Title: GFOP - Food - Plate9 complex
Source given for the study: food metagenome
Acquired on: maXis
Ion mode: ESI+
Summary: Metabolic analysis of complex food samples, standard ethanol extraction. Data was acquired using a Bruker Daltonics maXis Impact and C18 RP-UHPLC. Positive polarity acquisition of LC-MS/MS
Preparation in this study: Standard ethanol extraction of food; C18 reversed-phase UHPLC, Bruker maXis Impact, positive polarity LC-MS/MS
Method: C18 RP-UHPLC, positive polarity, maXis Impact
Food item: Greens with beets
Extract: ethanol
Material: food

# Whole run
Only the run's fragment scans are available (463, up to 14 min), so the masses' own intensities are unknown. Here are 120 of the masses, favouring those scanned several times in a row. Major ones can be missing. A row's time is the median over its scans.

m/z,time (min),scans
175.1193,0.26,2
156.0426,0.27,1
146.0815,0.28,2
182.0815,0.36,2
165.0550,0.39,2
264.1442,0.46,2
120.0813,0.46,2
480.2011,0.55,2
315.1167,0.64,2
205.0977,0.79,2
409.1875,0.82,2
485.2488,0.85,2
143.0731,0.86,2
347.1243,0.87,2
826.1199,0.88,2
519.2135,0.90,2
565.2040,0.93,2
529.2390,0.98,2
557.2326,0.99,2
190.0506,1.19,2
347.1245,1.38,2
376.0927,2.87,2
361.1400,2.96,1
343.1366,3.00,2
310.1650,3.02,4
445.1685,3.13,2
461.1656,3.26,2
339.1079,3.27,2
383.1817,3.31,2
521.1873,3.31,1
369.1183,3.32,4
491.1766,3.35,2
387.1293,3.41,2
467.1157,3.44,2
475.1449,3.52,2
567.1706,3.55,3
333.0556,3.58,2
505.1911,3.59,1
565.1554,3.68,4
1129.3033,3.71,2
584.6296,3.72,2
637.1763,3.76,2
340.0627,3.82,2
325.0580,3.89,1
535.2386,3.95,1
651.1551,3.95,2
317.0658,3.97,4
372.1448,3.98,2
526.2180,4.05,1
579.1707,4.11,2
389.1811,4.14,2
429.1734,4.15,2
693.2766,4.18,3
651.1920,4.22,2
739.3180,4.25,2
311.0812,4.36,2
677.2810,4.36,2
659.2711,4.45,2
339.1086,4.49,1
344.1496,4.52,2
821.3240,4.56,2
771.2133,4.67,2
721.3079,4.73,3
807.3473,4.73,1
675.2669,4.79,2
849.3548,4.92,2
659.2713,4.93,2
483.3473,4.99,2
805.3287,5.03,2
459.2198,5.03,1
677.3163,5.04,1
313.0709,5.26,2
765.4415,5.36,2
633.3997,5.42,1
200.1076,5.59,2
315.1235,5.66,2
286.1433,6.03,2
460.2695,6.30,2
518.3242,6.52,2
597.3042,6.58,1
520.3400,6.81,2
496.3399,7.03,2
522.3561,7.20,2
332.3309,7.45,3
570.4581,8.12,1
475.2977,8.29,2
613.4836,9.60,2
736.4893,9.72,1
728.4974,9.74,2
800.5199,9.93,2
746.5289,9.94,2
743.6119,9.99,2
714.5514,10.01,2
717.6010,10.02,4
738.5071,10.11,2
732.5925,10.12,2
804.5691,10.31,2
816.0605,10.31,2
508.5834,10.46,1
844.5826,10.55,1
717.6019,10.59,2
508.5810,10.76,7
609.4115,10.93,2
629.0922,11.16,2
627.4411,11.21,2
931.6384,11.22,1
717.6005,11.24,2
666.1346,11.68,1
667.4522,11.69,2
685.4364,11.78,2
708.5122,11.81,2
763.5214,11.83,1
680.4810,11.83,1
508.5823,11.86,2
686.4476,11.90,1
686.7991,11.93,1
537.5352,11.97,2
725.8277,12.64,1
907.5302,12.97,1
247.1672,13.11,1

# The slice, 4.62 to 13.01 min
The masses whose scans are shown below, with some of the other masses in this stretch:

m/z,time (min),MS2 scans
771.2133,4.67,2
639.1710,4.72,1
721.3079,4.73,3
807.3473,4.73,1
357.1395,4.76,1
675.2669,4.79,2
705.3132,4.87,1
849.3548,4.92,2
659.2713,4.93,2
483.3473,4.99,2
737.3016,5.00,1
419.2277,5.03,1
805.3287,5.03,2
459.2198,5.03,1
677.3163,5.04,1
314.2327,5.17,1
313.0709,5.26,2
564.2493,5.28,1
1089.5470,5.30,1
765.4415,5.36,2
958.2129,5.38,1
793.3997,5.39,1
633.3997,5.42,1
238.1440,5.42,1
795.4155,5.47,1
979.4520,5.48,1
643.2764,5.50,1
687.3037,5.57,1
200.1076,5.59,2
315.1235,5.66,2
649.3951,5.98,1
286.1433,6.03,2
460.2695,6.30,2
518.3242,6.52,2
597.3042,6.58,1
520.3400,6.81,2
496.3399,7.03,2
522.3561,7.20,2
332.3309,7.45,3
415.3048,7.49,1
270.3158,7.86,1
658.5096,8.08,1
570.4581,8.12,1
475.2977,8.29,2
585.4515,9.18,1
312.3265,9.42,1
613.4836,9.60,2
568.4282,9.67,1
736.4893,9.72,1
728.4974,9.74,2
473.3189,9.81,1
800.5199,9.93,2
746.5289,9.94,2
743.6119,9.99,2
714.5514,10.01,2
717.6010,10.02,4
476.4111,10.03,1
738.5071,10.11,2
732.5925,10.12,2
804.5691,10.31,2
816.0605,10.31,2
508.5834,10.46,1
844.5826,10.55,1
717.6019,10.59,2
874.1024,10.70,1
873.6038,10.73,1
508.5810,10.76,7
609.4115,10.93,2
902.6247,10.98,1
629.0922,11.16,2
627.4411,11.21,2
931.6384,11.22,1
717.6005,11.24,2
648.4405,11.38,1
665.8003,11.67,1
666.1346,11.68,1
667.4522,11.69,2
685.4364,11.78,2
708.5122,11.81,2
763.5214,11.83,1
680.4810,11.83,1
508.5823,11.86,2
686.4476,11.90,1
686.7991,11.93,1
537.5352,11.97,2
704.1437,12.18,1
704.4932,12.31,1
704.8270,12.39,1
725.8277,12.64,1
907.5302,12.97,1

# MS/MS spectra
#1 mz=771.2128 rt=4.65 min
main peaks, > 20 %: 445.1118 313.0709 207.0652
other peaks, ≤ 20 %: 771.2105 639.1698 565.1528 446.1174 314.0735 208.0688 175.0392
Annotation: Composition C37H39O18+; not identified further. (p = 0.97).
Fragment ions:
  m/z 175.0392 C10H7O3+
  m/z 207.0652 C11H11O4+
  m/z 313.0709 C17H13O6+
  m/z 771.2105 C37H39O18+ (precursor)

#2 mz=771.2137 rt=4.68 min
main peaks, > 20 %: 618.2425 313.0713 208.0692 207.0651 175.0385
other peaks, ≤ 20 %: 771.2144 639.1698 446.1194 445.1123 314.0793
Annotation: Best ion formula, uncertain: C37H39O18+. This spectrum alone may not be enough to confirm it. (p = 0.58).
Fragment ions:
  m/z 207.0651 C11H11O4+
  m/z 313.0713 C17H13O6+
  m/z 314.0793 C17H14O6+•
  m/z 771.2144 C37H39O18+ (precursor)

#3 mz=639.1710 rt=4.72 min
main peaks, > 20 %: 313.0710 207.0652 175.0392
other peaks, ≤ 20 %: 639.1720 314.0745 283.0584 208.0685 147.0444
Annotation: Tentatively COc1cc(C=CC(=O)OC2C(c3c(O)cc4oc(-c5ccc(O)cc5)cc(=O)c4c3O)OC(CO)C(O)C2O)cc(OC)c1O or a related isomer (C32H30O14, [M+H]+). (p = 0.53). Class: Flavonoids.
Chance of each structure for C32H30O14 [M+H]+:
  COc1cc(C=CC(=O)OC2C(c3c(O)cc4oc(-c5ccc(O)cc5)cc(=O)c4c3O)OC(CO)C(O)C2O)cc(OC)c1O, p=0.35
  COc1cc(C=CC(=O)Oc2cc3oc(-c4ccc(O)cc4)cc(=O)c3c(O)c2C2OC(CO)C(O)C(O)C2O)cc(OC)c1O, p=0.04
  COc1cc(C=CC(=O)OCC2OC(c3c(O)cc4oc(-c5ccc(O)cc5)cc(=O)c4c3O)C(O)C(O)C2O)cc(OC)c1O (in silico), p=0.03
  something else, p=0.58
Fragment ions:
  m/z 147.0444 C9H7O2+
  m/z 175.0392 C10H7O3+
  m/z 207.0652 C11H11O4+
  m/z 313.0710 C17H13O6+
  m/z 639.1720 C32H31O14+ (precursor)

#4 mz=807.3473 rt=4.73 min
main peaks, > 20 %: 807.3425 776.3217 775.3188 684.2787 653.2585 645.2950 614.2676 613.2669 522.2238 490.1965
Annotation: Tentatively C=CC1=C(C)C(Cc2[nH]c(C3c4[nH]c(Cc5[nH]c(C=O)c(C)c5CCOC5OC(CO)C(O)C(O)C5O)c(C)c4C(=O)C3C(=O)OC)c(CCC(=O)O)c2C)NC1=O or a related isomer (C41H50N4O13, [M+H]+). (p = 0.62).
Fragment ions:
  m/z 490.1965 C24H30N2O9+•
  m/z 522.2238 C28H32N3O7+
  m/z 645.2950 C35H41N4O8+
  m/z 653.2585 C35H41O12+
  m/z 684.2787 C34H42N3O12+
  m/z 775.3188 C40H47N4O12+ loss of CH4O
  m/z 807.3425 C41H51N4O13+ (precursor)

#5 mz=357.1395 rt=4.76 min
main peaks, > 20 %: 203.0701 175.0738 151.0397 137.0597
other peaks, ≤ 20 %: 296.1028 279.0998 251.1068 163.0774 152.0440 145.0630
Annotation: No annotation.

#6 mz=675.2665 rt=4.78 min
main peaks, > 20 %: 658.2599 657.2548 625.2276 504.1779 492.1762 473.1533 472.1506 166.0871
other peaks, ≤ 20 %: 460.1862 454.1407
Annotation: Ion C35H39N4O10+, likely [M+H]+ of C35H38N4O10; structure open. (p = 0.96).
Fragment ions:
  m/z 166.0871 C9H12NO2+
  m/z 454.1407 C26H20N3O5+
  m/z 472.1506 C26H22N3O6+
  m/z 504.1779 C27H26N3O7+
  m/z 657.2548 C35H37N4O9+ loss of H2O

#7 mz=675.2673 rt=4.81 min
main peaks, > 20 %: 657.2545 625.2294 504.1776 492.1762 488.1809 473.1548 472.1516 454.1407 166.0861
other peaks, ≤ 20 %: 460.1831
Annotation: Ion C35H39N4O10+, likely [M+H]+ of C35H38N4O10; structure open. (p = 0.95).
Fragment ions:
  m/z 166.0861 C9H12NO2+
  m/z 454.1407 C26H20N3O5+
  m/z 460.1831 C18H28N4O10+•
  m/z 472.1516 C26H22N3O6+
  m/z 488.1809 C24H28N2O9+•
  m/z 504.1776 C27H26N3O7+
  m/z 625.2294 C34H33N4O8+

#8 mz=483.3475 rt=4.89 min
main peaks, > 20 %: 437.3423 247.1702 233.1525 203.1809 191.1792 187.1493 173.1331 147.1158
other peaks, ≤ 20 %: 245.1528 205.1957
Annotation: Composition C31H47O4+; not identified further. (p = 1.00). Class: Prenol lipids.
Fragment ions:
  m/z 173.1331 C13H17+
  m/z 187.1493 C14H19+
  m/z 191.1792 C14H23+
  m/z 203.1809 C15H23+
  m/z 205.1957 C15H25+
  m/z 247.1702 C16H23O2+
  m/z 437.3423 C30H45O2+ loss of CH2O2

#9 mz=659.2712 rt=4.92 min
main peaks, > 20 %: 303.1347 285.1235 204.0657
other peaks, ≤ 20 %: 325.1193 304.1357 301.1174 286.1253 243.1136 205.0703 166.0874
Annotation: Ion C35H39N4O9+, likely [M+H]+ of C35H38N4O9; structure open. (p = 0.90). Class: Tetrapyrroles and derivatives.
Chance of each structure for C35H38N4O9 [M+H]+:
  COC(=O)C1C(=O)c2c([nH]c(Cc3[nH]c(C=O)c(C)c3CCO)c2C)C1c1[nH]c(C=C2NC(=O)C(C3CO3)=C2C)c(C)c1CCC(=O)O (in silico), p=0.20
  something else, p=0.80
Fragment ions:
  m/z 166.0874 C9H12NO2+
  m/z 204.0657 C11H10NO3+
  m/z 243.1136 C14H15N2O2+
  m/z 285.1235 C16H17N2O3+
  m/z 303.1347 C16H19N2O4+
  m/z 325.1193 C18H17N2O4+

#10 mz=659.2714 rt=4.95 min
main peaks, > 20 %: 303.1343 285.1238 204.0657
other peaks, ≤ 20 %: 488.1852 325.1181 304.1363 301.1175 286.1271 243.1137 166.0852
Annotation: Ion C35H39N4O9+, likely [M+H]+ of C35H38N4O9; structure open. (p = 0.89).
Chance of each structure for C35H38N4O9 [M+H]+:
  COC(=O)C1C(=O)c2c([nH]c(Cc3[nH]c(C=O)c(C)c3CCO)c2C)C1c1[nH]c(C=C2NC(=O)C(C3CO3)=C2C)c(C)c1CCC(=O)O (in silico), p=0.20
  something else, p=0.80
Fragment ions:
  m/z 166.0852 C7H10N4O+•
  m/z 204.0657 C11H10NO3+
  m/z 243.1137 C14H15N2O2+
  m/z 285.1238 C16H17N2O3+
  m/z 303.1343 C16H19N2O4+
  m/z 325.1181 C18H17N2O4+

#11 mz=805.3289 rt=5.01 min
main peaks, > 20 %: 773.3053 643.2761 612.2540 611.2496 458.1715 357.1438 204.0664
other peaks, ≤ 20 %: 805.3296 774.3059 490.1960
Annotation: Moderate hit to Ep-PxB-5, C(c1[nH]c2c(c1C)C(=O)C(C(=O)OC)C2c1[nH]c(C=C2NC(=O)C(C=C)=C2C)c(C)c1CCC(=O)O)c1[nH]c(C=O)c(C)c1CCOC1OC(CO)C(O)C(O)C1O; C41H48N4O13 as [M+H]+. The formula is firmer than the structure.
Fragment ions:
  m/z 204.0664 C11H10NO3+
  m/z 357.1438 C16H23NO8+•
  m/z 458.1715 C26H24N3O5+
  m/z 773.3053 C40H45N4O12+ loss of CH4O
  m/z 805.3296 C41H49N4O13+ (precursor)

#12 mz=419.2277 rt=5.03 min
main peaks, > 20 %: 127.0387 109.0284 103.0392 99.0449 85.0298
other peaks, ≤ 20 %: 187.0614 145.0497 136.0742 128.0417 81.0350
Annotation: Best ion formula, uncertain: C20H35O9+. (p = 0.60).
Chance of each structure for C20H36O10 [M+H-H2O]+:
  CCCCCC(CC)OC1OC(COC(=O)CC(C)(O)CC(=O)O)C(O)C(O)C1O, p=0.24
  something else, p=0.76
Fragment ions:
  m/z 99.0449 C5H7O2+
  m/z 103.0392 C4H7O3+
  m/z 109.0284 C6H5O2+
  m/z 127.0387 C6H7O3+
  m/z 145.0497 C6H9O4+
  m/z 187.0614 C8H11O5+

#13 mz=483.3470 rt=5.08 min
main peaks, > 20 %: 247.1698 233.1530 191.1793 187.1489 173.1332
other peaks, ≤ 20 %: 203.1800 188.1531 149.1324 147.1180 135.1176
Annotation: Composition C31H47O4+; not identified further. (p = 1.00).
Fragment ions:
  m/z 135.1176 C10H15+
  m/z 147.1180 C11H15+
  m/z 149.1324 C11H17+
  m/z 173.1332 C13H17+
  m/z 187.1489 C14H19+
  m/z 191.1793 C14H23+
  m/z 203.1800 C15H23+
  m/z 247.1698 C16H23O2+

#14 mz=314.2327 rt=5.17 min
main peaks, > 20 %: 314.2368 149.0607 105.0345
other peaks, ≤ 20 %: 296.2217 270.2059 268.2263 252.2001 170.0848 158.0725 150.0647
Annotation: Best ion formula, uncertain: C17H32NO4+. (p = 0.50).
Fragment ions:
  m/z 105.0345 C7H5O+
  m/z 149.0607 C9H9O2+
  m/z 296.2217 C17H30NO3+ loss of H2O
  m/z 314.2368 C17H32NO4+ (precursor)

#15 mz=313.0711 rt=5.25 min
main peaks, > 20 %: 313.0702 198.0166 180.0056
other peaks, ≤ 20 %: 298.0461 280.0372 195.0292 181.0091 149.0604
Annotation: Ion C17H13O6+, likely [M+H]+ of C17H12O6; structure open. (p = 1.00).
Chance of each structure for C17H12O6 [M+H]+:
  Betavulgarin, COc1c2c(cc3occ(-c4ccccc4O)c(=O)c13)OCO2, p=0.49
  something else, p=0.51
Fragment ions:
  m/z 149.0604 C9H9O2+
  m/z 195.0292 C9H7O5+
  m/z 198.0166 C8H6O6+•
  m/z 313.0702 C17H13O6+ (precursor)

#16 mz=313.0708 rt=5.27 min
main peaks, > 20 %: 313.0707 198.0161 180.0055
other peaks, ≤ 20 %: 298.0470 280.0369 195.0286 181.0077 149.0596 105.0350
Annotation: Ion C17H13O6+, likely [M+H]+ of C17H12O6; structure open. (p = 1.00).
Chance of each structure for C17H12O6 [M+H]+:
  Betavulgarin, COc1c2c(cc3occ(-c4ccccc4O)c(=O)c13)OCO2, p=0.49
  something else, p=0.51
Fragment ions:
  m/z 149.0596 C9H9O2+
  m/z 195.0286 C9H7O5+
  m/z 198.0161 C8H6O6+•
  m/z 298.0470 C16H10O6+•
  m/z 313.0707 C17H13O6+ (precursor)

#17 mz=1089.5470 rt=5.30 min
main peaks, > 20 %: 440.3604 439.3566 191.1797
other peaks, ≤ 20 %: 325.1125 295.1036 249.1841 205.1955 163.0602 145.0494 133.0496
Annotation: Ion C53H85O23+, likely [M+H]+ of C53H84O23; structure open. (p = 0.82). Class: Prenol lipids.
Chance of each structure for C53H84O23 [M+H]+:
  CC1(C)CCC2(C(=O)OC3OC(CO)C(O)C(O)C3O)CCC3(C)C(=CCC4C5(C)CCC(OC6OC(C(=O)O)C(O)C(OC7OC(CO)C(O)C(O)C7O)C6OC6OC(CO)C(O)C6O)C(C)(C)C5CCC43C)C2C1, p=0.23
  CC1(C)CCC2(C(=O)OC3OC(CO)C(O)C(O)C3O)CCC3(C)C(=CCC4C5(C)CCC(OC6OC(C(=O)O)C(O)C(O)C6OC6OC(CO)C(O)C(O)C6OC6OCC(O)C(O)C6O)C(C)(C)C5CCC43C)C2C1, p=0.08
  Kalopanax-Saponin F, CC1(C)CCC2(C(=O)OC3OC(CO)C(O)C(O)C3O)CCC3(C)C(=CCC4C5(C)CCC(OC6OC(C(=O)O)C(O)C(OC7OC(CO)C(O)C(O)C7O)C6OC6OCC(O)C(O)C6O)C(C)(C)C5CCC43C)C2C1, p=0.08
  Stipuleanoside r2, CC1(C)CCC2(C(=O)OC3OC(CO)C(O)C(O)C3O)CCC3(C)C(=CCC4C5(C)CCC(OC6OC(C(=O)O)C(OC7OC(CO)C(O)C7O)C(OC7OC(CO)C(O)C(O)C7O)C6O)C(C)(C)C5CCC43C)C2C1, p=0.07
  Tarasaponin IV, CC1(C)CCC2(C(=O)OC3OC(CO)C(O)C(O)C3O)CCC3(C)C(=CCC4C5(C)CCC(OC6OC(C(=O)O)C(OC7OC(CO)C(O)C7O)C(O)C6OC6OC(CO)C(O)C(O)C6O)C(C)(C)C5CCC43C)C2C1, p=0.07
  something else, p=0.47
Fragment ions:
  m/z 133.0496 C5H9O4+
  m/z 145.0494 C6H9O4+
  m/z 163.0602 C6H11O5+
  m/z 191.1797 C14H23+
  m/z 205.1955 C15H25+
  m/z 295.1036 C11H19O9+
  m/z 325.1125 C12H21O10+
  m/z 439.3566 C30H47O2+

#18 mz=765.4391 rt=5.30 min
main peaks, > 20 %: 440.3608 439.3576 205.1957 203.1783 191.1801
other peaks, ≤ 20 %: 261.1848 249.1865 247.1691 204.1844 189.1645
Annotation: Ion C41H65O13+, likely [M+H]+ of C41H64O13; structure open. (p = 0.98).
Chance of each structure for C41H64O13 [M+H]+:
  Momordin Ic, CC1(C)CCC2(C(=O)O)CCC3(C)C(=CCC4C5(C)CCC(OC6OC(C(=O)O)C(O)C(OC7OCC(O)C(O)C7O)C6O)C(C)(C)C5CCC43C)C2C1, p=0.26
  Narcissiflorine, CC1(C)CCC2(C(=O)O)CCC3(C)C(=CCC4C5(C)CCC(OC6OC(C(=O)O)C(OC7OC(CO)C(O)C7O)C(O)C6O)C(C)(C)C5CCC43C)C2C1, p=0.22
  CC1(C)CCC2(C(=O)O)CCC3(C)C(=CCC4C5(C)CCC(OC6OC(C(=O)O)C(O)C(O)C6OC6OCC(O)C(O)C6O)C(C)(C)C5CCC43C)C2C1, p=0.05
  something else, p=0.47
Fragment ions:
  m/z 189.1645 C14H21+
  m/z 191.1801 C14H23+
  m/z 205.1957 C15H25+
  m/z 247.1691 C16H23O2+
  m/z 249.1865 C16H25O2+
  m/z 261.1848 C17H25O2+
  m/z 439.3576 C30H47O2+

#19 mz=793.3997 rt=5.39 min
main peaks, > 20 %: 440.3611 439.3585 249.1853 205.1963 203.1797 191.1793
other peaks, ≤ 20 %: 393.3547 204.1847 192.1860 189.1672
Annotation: Best ion formula, uncertain: C41H61O15+. (p = 0.57).
Chance of each structure for C41H60O15 [M+H]+:
  Betavulgaroside II, CC1(C)CCC2(C(=O)O)CCC3(C)C(=CCC4C5(C)CCC(OC6OC(C(=O)O)C7OC(O)(C(=O)O)C(OCC(=O)O)OC7C6O)C(C)(C)C5CCC43C)C2C1, p=0.41
  something else, p=0.59
Fragment ions:
  m/z 191.1793 C14H23+
  m/z 203.1797 C15H23+
  m/z 205.1963 C15H25+
  m/z 249.1853 C16H25O2+
  m/z 393.3547 C29H45+
  m/z 439.3585 C30H47O2+

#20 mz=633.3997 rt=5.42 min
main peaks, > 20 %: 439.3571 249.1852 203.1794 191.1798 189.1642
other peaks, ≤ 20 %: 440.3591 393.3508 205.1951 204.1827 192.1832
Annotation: Likely Calenduloside E, CC1(C)CCC2(C(=O)O)CCC3(C)C(=CCC4C5(C)CCC(OC6OC(C(=O)O)C(O)C(O)C6O)C(C)(C)C5CCC43C)C2C1 or a close isomer (C36H56O9, [M+H]+). (p = 0.79). Class: Prenol lipids.
Fragment ions:
  m/z 189.1642 C14H21+
  m/z 191.1798 C14H23+
  m/z 203.1794 C15H23+
  m/z 205.1951 C15H25+
  m/z 249.1852 C16H25O2+
  m/z 439.3571 C30H47O2+

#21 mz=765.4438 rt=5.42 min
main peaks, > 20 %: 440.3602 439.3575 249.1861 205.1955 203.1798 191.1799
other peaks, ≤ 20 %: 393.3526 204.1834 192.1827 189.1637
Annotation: Ion C41H65O13+, likely [M+H]+ of C41H64O13; structure open. (p = 0.98).
Chance of each structure for C41H64O13 [M+H]+:
  Momordin Ic, CC1(C)CCC2(C(=O)O)CCC3(C)C(=CCC4C5(C)CCC(OC6OC(C(=O)O)C(O)C(OC7OCC(O)C(O)C7O)C6O)C(C)(C)C5CCC43C)C2C1, p=0.26
  Narcissiflorine, CC1(C)CCC2(C(=O)O)CCC3(C)C(=CCC4C5(C)CCC(OC6OC(C(=O)O)C(OC7OC(CO)C(O)C7O)C(O)C6O)C(C)(C)C5CCC43C)C2C1, p=0.22
  CC1(C)CCC2(C(=O)O)CCC3(C)C(=CCC4C5(C)CCC(OC6OC(C(=O)O)C(O)C(O)C6OC6OCC(O)C(O)C6O)C(C)(C)C5CCC43C)C2C1, p=0.05
  something else, p=0.47
Fragment ions:
  m/z 189.1637 C14H21+
  m/z 191.1799 C14H23+
  m/z 203.1798 C15H23+
  m/z 205.1955 C15H25+
  m/z 249.1861 C16H25O2+
  m/z 393.3526 C29H45+
  m/z 439.3575 C30H47O2+

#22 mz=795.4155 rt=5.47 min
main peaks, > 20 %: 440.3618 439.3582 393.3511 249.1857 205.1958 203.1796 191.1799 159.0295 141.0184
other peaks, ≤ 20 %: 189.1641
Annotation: Tentatively Betavulgaroside IV, CC1(C)CCC2(C(=O)O)CCC3(C)C(=CCC4C5(C)CCC(OC6OC(C(=O)O)C(O)C(OC(OCC(=O)O)C(O)C(=O)O)C6O)C(C)(C)C5CCC43C)C2C1 or a related isomer (C41H62O15, [M+H]+). (p = 0.69).
Fragment ions:
  m/z 141.0184 C6H5O4+
  m/z 159.0295 C6H7O5+
  m/z 189.1641 C14H21+
  m/z 191.1799 C14H23+
  m/z 203.1796 C15H23+
  m/z 205.1958 C15H25+
  m/z 249.1857 C16H25O2+
  m/z 393.3511 C29H45+
  m/z 439.3582 C30H47O2+

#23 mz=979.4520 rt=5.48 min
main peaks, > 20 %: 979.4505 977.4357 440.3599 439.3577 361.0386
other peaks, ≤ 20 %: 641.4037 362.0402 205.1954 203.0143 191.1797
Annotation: Likely Betavulgaroside III, CC1(C)CCC2(C(=O)OC3OC(CO)C(O)C(O)C3O)CCC3(C)C(=CCC4C5(C)CCC(OC6OC(C(=O)O)C(O)C(OC(OCC(=O)O)C(O)C(=O)O)C6O)C(C)(C)C5CCC43C)C2C1 or a close isomer (C47H72O20, [M+Na]+). (p = 0.77). Class: Prenol lipids.
Fragment ions:
  m/z 191.1797 C14H23+
  m/z 205.1954 C15H25+
  m/z 361.0386 C11H14NaO12+
  m/z 641.4037 C36H58NaO8+
  m/z 979.4505 C47H72NaO20+ (precursor)

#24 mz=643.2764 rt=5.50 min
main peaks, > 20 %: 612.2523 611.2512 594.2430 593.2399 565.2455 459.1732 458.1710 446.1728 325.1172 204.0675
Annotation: Formula C35H38N4O8, ion [M+H]+. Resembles Ep-PxB-6 (C=CC1=C(C)C(=Cc2[nH]c(C3c4[nH]c(Cc5[nH]c(C=O)c(C)c5CCO)c(C)c4C(=O)C3C(=O)OC)c(CCC(=O)O)c2C)NC1=O) but not peak for peak; possibly an isomer.
Fragment ions:
  m/z 325.1172 C15H19NO7+•
  m/z 446.1728 C25H24N3O5+
  m/z 458.1710 C26H24N3O5+
  m/z 593.2399 C34H33N4O6+
  m/z 611.2512 C34H35N4O7+ loss of CH4O

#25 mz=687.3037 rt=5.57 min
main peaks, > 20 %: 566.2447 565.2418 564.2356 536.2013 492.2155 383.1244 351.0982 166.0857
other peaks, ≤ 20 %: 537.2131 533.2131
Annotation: Ion C37H43N4O9+, likely [M+H]+ of C37H42N4O9; structure open. (p = 0.86).
Fragment ions:
  m/z 166.0857 C7H10N4O+•
  m/z 351.0982 C19H15N2O5+
  m/z 383.1244 C20H19N2O6+
  m/z 492.2155 C27H30N3O6+
  m/z 564.2356 C30H34N3O8+
  m/z 565.2418 C30H35N3O8+•

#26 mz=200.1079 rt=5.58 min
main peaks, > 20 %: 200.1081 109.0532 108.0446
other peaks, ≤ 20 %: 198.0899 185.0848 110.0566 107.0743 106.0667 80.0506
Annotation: Ion C13H14NO+, likely [M+H]+ of C13H13NO; structure open. (p = 0.85). Class: Benzene and substituted derivatives. A better scan would help confirm this.
Fragment ions:
  m/z 80.0506 C5H6N+
  m/z 108.0446 C6H6NO+ loss of C7H8
  m/z 109.0532 C6H7NO+•
  m/z 185.0848 C12H11NO+•
  m/z 200.1081 C13H14NO+ (precursor)

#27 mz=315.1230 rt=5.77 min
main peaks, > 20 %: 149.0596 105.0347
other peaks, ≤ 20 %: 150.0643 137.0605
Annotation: Likely Diethylene glycol dibenzoate, O=C(OCCOCCOC(=O)c1ccccc1)c1ccccc1 or a close isomer (C18H18O5, [M+H]+). (p = 0.89).
Chance of each structure for C18H18O5 [M+H]+:
  Diethylene glycol dibenzoate, O=C(OCCOCCOC(=O)c1ccccc1)c1ccccc1, p=0.42
  something else, p=0.58
Fragment ions:
  m/z 105.0347 C7H5O+
  m/z 137.0605 C8H9O2+
  m/z 149.0596 C9H9O2+

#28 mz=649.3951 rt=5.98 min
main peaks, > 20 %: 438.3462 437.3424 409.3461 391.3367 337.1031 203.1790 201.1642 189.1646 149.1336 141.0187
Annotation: [M+H]+ of C36H56O10: CC1(C)CCC2(C(=O)O)CCC3(C)C(=CCC4C5(C)CCC(OC6OC(C(=O)O)C(O)C(O)C6O)C(C)(CO)C5CCC43C)C2C1, or an isomer much like it. (p = 0.91).
Chance of each structure for C36H56O10 [M+H]+:
  CC1(C)CCC2(C(=O)O)CCC3(C)C(=CCC4C5(C)CCC(OC6OC(C(=O)O)C(O)C(O)C6O)C(C)(CO)C5CCC43C)C2C1, p=0.48
  something else, p=0.52
Fragment ions:
  m/z 141.0187 C6H5O4+
  m/z 149.1336 C11H17+
  m/z 189.1646 C14H21+
  m/z 201.1642 C15H21+
  m/z 391.3367 C29H43+
  m/z 409.3461 C29H45O+
  m/z 437.3424 C30H45O2+

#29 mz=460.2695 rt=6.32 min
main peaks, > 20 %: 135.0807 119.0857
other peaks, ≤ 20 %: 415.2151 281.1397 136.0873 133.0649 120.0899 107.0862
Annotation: Small ions: 136.0873 C7H10N3+, 119.0857 C9H11+, 107.0862 C8H11+. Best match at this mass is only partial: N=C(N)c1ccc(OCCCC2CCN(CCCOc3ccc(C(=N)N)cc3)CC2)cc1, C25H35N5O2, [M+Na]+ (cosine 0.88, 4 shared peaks).

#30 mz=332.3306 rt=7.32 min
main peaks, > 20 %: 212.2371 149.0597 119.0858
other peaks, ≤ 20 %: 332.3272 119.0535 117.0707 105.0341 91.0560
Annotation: Likely dodecyl-[(4-ethylphenyl)methyl]-dimethylazanium, CCCCCCCCCCCC[N+](C)(C)Cc1ccc(CC)cc1 or a close isomer (C23H42N, [M]+). (p = 0.75).
Fragment ions:
  m/z 117.0707 C9H9+
  m/z 119.0858 C9H11+
  m/z 212.2371 C14H30N+

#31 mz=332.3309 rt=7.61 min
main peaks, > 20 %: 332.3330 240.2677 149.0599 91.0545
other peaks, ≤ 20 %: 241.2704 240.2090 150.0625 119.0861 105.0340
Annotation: Best ion formula, uncertain: C23H42N+. A better scan would help confirm this.

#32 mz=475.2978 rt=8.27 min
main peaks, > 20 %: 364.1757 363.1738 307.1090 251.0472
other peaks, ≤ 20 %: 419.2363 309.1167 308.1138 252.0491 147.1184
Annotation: Ion C28H44O4P+, likely [M+H]+ of C28H43O4P; structure open. (p = 0.90).
Fragment ions:
  m/z 251.0472 C12H12O4P+
  m/z 363.1738 C20H28O4P+
  m/z 419.2363 C24H36O4P+ loss of C4H8

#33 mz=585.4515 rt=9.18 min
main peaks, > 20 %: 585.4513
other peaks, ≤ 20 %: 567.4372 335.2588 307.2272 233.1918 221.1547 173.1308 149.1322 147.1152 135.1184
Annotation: Composition C37H61O5+; not identified further. (p = 1.00).
Fragment ions:
  m/z 149.1322 C11H17+
  m/z 221.1547 C14H21O2+
  m/z 233.1918 C16H25O+
  m/z 307.2272 C19H31O3+
  m/z 335.2588 C21H35O3+
  m/z 585.4513 C37H61O5+ (precursor)

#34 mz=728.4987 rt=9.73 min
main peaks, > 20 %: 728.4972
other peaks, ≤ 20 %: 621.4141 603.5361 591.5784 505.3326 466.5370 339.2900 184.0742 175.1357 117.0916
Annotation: Small ions: 117.0916 C6H13O2+.

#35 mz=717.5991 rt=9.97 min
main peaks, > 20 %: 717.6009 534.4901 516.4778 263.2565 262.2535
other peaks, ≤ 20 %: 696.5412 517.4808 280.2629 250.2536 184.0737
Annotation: Composition C43H82NaO6+; not identified further. A better scan would help confirm this. Some main peaks are unassigned, so the spectrum may be mixed.

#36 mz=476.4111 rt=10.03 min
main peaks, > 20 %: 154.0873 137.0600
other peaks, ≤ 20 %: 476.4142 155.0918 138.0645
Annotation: Best ion formula, uncertain: C30H54NO3+. (p = 0.86).
Fragment ions:
  m/z 137.0600 C8H9O2+
  m/z 154.0873 C8H12NO2+
  m/z 476.4142 C30H54NO3+ (precursor)

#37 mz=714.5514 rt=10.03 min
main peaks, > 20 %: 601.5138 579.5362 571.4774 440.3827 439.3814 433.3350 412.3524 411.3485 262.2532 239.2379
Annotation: A weak lead: HexCer 34:2;O3, C40H75NO9, [M+H]+. A better scan would help confirm this. (p = 0.68).
Fragment ions:
  m/z 239.2379 C16H31O+
  m/z 262.2532 C18H32N+
  m/z 411.3485 C25H47O4+
  m/z 439.3814 C27H51O4+
  m/z 579.5362 C37H71O4+

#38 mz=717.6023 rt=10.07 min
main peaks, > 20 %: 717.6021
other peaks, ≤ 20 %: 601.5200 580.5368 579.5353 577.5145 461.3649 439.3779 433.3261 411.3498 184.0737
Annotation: No confident match or formula.

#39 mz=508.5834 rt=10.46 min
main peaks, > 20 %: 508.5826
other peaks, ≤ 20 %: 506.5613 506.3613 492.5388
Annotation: Best ion formula, uncertain: C35H74N+. A better scan would help confirm this.

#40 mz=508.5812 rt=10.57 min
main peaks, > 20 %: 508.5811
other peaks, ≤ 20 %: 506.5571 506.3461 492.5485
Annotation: Best ion formula, uncertain: C35H74N+. A better scan would help confirm this.

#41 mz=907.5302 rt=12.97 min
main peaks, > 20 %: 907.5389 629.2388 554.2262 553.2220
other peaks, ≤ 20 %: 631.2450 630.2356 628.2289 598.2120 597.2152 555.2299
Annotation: Best ion formula, uncertain: C55H72N4NaO6+. (p = 0.51).
Chance of each structure for C55H72N4O6 [M+Na]+:
  Pheophytin-b, C=Cc1c(C)c2cc3nc(c4c5[nH]c(cc6nc(cc1[nH]2)C(C=O)=C6CC)c(C)c5C(=O)C4C(=O)OC)C(CCC(=O)OCC=C(C)CCCC(C)CCCC(C)CCCC(C)C)C3C, p=0.13
  something else, p=0.87
Fragment ions:
  m/z 553.2220 C33H30N4NaO3+
  m/z 597.2152 C34H30N4NaO5+
  m/z 907.5389 C55H72N4NaO6+ (precursor)

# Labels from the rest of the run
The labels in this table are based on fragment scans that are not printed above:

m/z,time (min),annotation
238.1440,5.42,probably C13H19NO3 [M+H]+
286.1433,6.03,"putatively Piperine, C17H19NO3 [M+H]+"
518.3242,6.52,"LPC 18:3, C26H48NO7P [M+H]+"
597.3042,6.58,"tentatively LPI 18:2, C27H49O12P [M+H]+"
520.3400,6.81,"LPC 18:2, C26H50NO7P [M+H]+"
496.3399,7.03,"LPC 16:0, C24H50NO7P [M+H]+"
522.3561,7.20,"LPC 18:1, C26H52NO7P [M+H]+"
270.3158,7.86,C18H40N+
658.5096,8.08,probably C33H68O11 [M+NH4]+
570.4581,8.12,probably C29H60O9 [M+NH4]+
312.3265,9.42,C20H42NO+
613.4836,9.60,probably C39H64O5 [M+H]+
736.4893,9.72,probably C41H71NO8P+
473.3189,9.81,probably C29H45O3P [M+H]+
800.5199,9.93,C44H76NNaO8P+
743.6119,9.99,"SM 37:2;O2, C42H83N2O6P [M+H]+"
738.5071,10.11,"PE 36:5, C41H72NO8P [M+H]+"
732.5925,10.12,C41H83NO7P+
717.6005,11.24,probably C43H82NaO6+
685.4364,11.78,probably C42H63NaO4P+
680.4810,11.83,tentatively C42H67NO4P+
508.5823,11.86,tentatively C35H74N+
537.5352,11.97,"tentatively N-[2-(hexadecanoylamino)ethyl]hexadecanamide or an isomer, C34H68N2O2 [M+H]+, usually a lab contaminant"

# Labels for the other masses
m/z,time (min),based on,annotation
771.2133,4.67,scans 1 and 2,C37H39O18+
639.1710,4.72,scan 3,"tentatively COc1cc(C=CC(=O)OC2C(c3c(O)cc4oc(-c5ccc(O)cc5)cc(=O)c4c3O)OC(CO)C(O)C2O)cc(OC)c1O or an isomer, C32H30O14 [M+H]+"
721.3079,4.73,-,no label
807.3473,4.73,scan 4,"tentatively C=CC1=C(C)C(Cc2[nH]c(C3c4[nH]c(Cc5[nH]c(C=O)c(C)c5CCOC5OC(CO)C(O)C(O)C5O)c(C)c4C(=O)C3C(=O)OC)c(CCC(=O)O)c2C)NC1=O or an isomer, C41H50N4O13 [M+H]+"
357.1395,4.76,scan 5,no label
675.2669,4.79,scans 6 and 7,probably C35H38N4O10 [M+H]+
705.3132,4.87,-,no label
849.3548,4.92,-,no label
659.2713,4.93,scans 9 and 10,probably C35H38N4O9 [M+H]+
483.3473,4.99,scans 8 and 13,C31H47O4+
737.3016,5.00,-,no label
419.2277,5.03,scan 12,tentatively C20H35O9+
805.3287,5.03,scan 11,"tentatively Ep-PxB-5 or an isomer, C41H48N4O13 [M+H]+"
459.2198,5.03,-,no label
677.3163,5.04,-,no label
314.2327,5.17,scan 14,tentatively C17H32NO4+
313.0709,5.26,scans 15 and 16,probably C17H12O6 [M+H]+
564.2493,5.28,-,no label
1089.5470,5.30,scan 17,probably C53H84O23 [M+H]+
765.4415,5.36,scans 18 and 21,probably C41H64O13 [M+H]+
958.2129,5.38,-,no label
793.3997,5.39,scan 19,tentatively C41H61O15+
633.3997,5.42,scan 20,"likely Calenduloside E or an isomer, C36H56O9 [M+H]+"
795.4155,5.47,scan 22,"tentatively Betavulgaroside IV or an isomer, C41H62O15 [M+H]+"
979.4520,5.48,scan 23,"likely Betavulgaroside III or an isomer, C47H72O20 [M+Na]+"
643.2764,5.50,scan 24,"tentatively Ep-PxB-6 or an isomer, C35H38N4O8 [M+H]+"
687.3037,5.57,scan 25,probably C37H42N4O9 [M+H]+
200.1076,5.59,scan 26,probably C13H13NO [M+H]+
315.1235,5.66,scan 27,"likely Diethylene glycol dibenzoate or an isomer, C18H18O5 [M+H]+, usually a lab contaminant"
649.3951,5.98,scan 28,"CC1(C)CCC2(C(=O)O)CCC3(C)C(=CCC4C5(C)CCC(OC6OC(C(=O)O)C(O)C(O)C6O)C(C)(CO)C5CCC43C)C2C1 or an isomer, C36H56O10 [M+H]+"
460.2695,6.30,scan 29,no label
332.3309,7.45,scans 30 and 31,"likely dodecyl-[(4-ethylphenyl)methyl]-dimethylazanium or an isomer, C23H42N [M]+, usually a lab contaminant"
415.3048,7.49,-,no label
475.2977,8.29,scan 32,probably C28H43O4P [M+H]+
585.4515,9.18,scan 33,C37H61O5+
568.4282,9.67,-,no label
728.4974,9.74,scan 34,no label
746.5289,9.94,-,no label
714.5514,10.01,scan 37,"tentatively HexCer 34:2;O3, C40H75NO9 [M+H]+"
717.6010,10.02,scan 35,probably C43H82NaO6+ (the spectrum may be mixed)
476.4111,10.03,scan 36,tentatively C30H54NO3+
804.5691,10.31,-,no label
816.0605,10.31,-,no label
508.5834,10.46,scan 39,tentatively C35H74N+
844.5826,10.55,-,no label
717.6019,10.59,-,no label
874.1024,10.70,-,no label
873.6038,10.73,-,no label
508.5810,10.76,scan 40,tentatively C35H74N+
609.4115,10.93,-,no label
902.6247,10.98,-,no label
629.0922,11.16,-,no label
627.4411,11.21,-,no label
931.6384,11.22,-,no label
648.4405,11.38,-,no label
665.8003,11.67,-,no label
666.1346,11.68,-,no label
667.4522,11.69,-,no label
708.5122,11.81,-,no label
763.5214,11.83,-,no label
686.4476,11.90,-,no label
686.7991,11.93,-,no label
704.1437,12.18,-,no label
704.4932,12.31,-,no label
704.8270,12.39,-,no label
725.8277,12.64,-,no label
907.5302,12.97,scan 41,tentatively C55H72N4NaO6+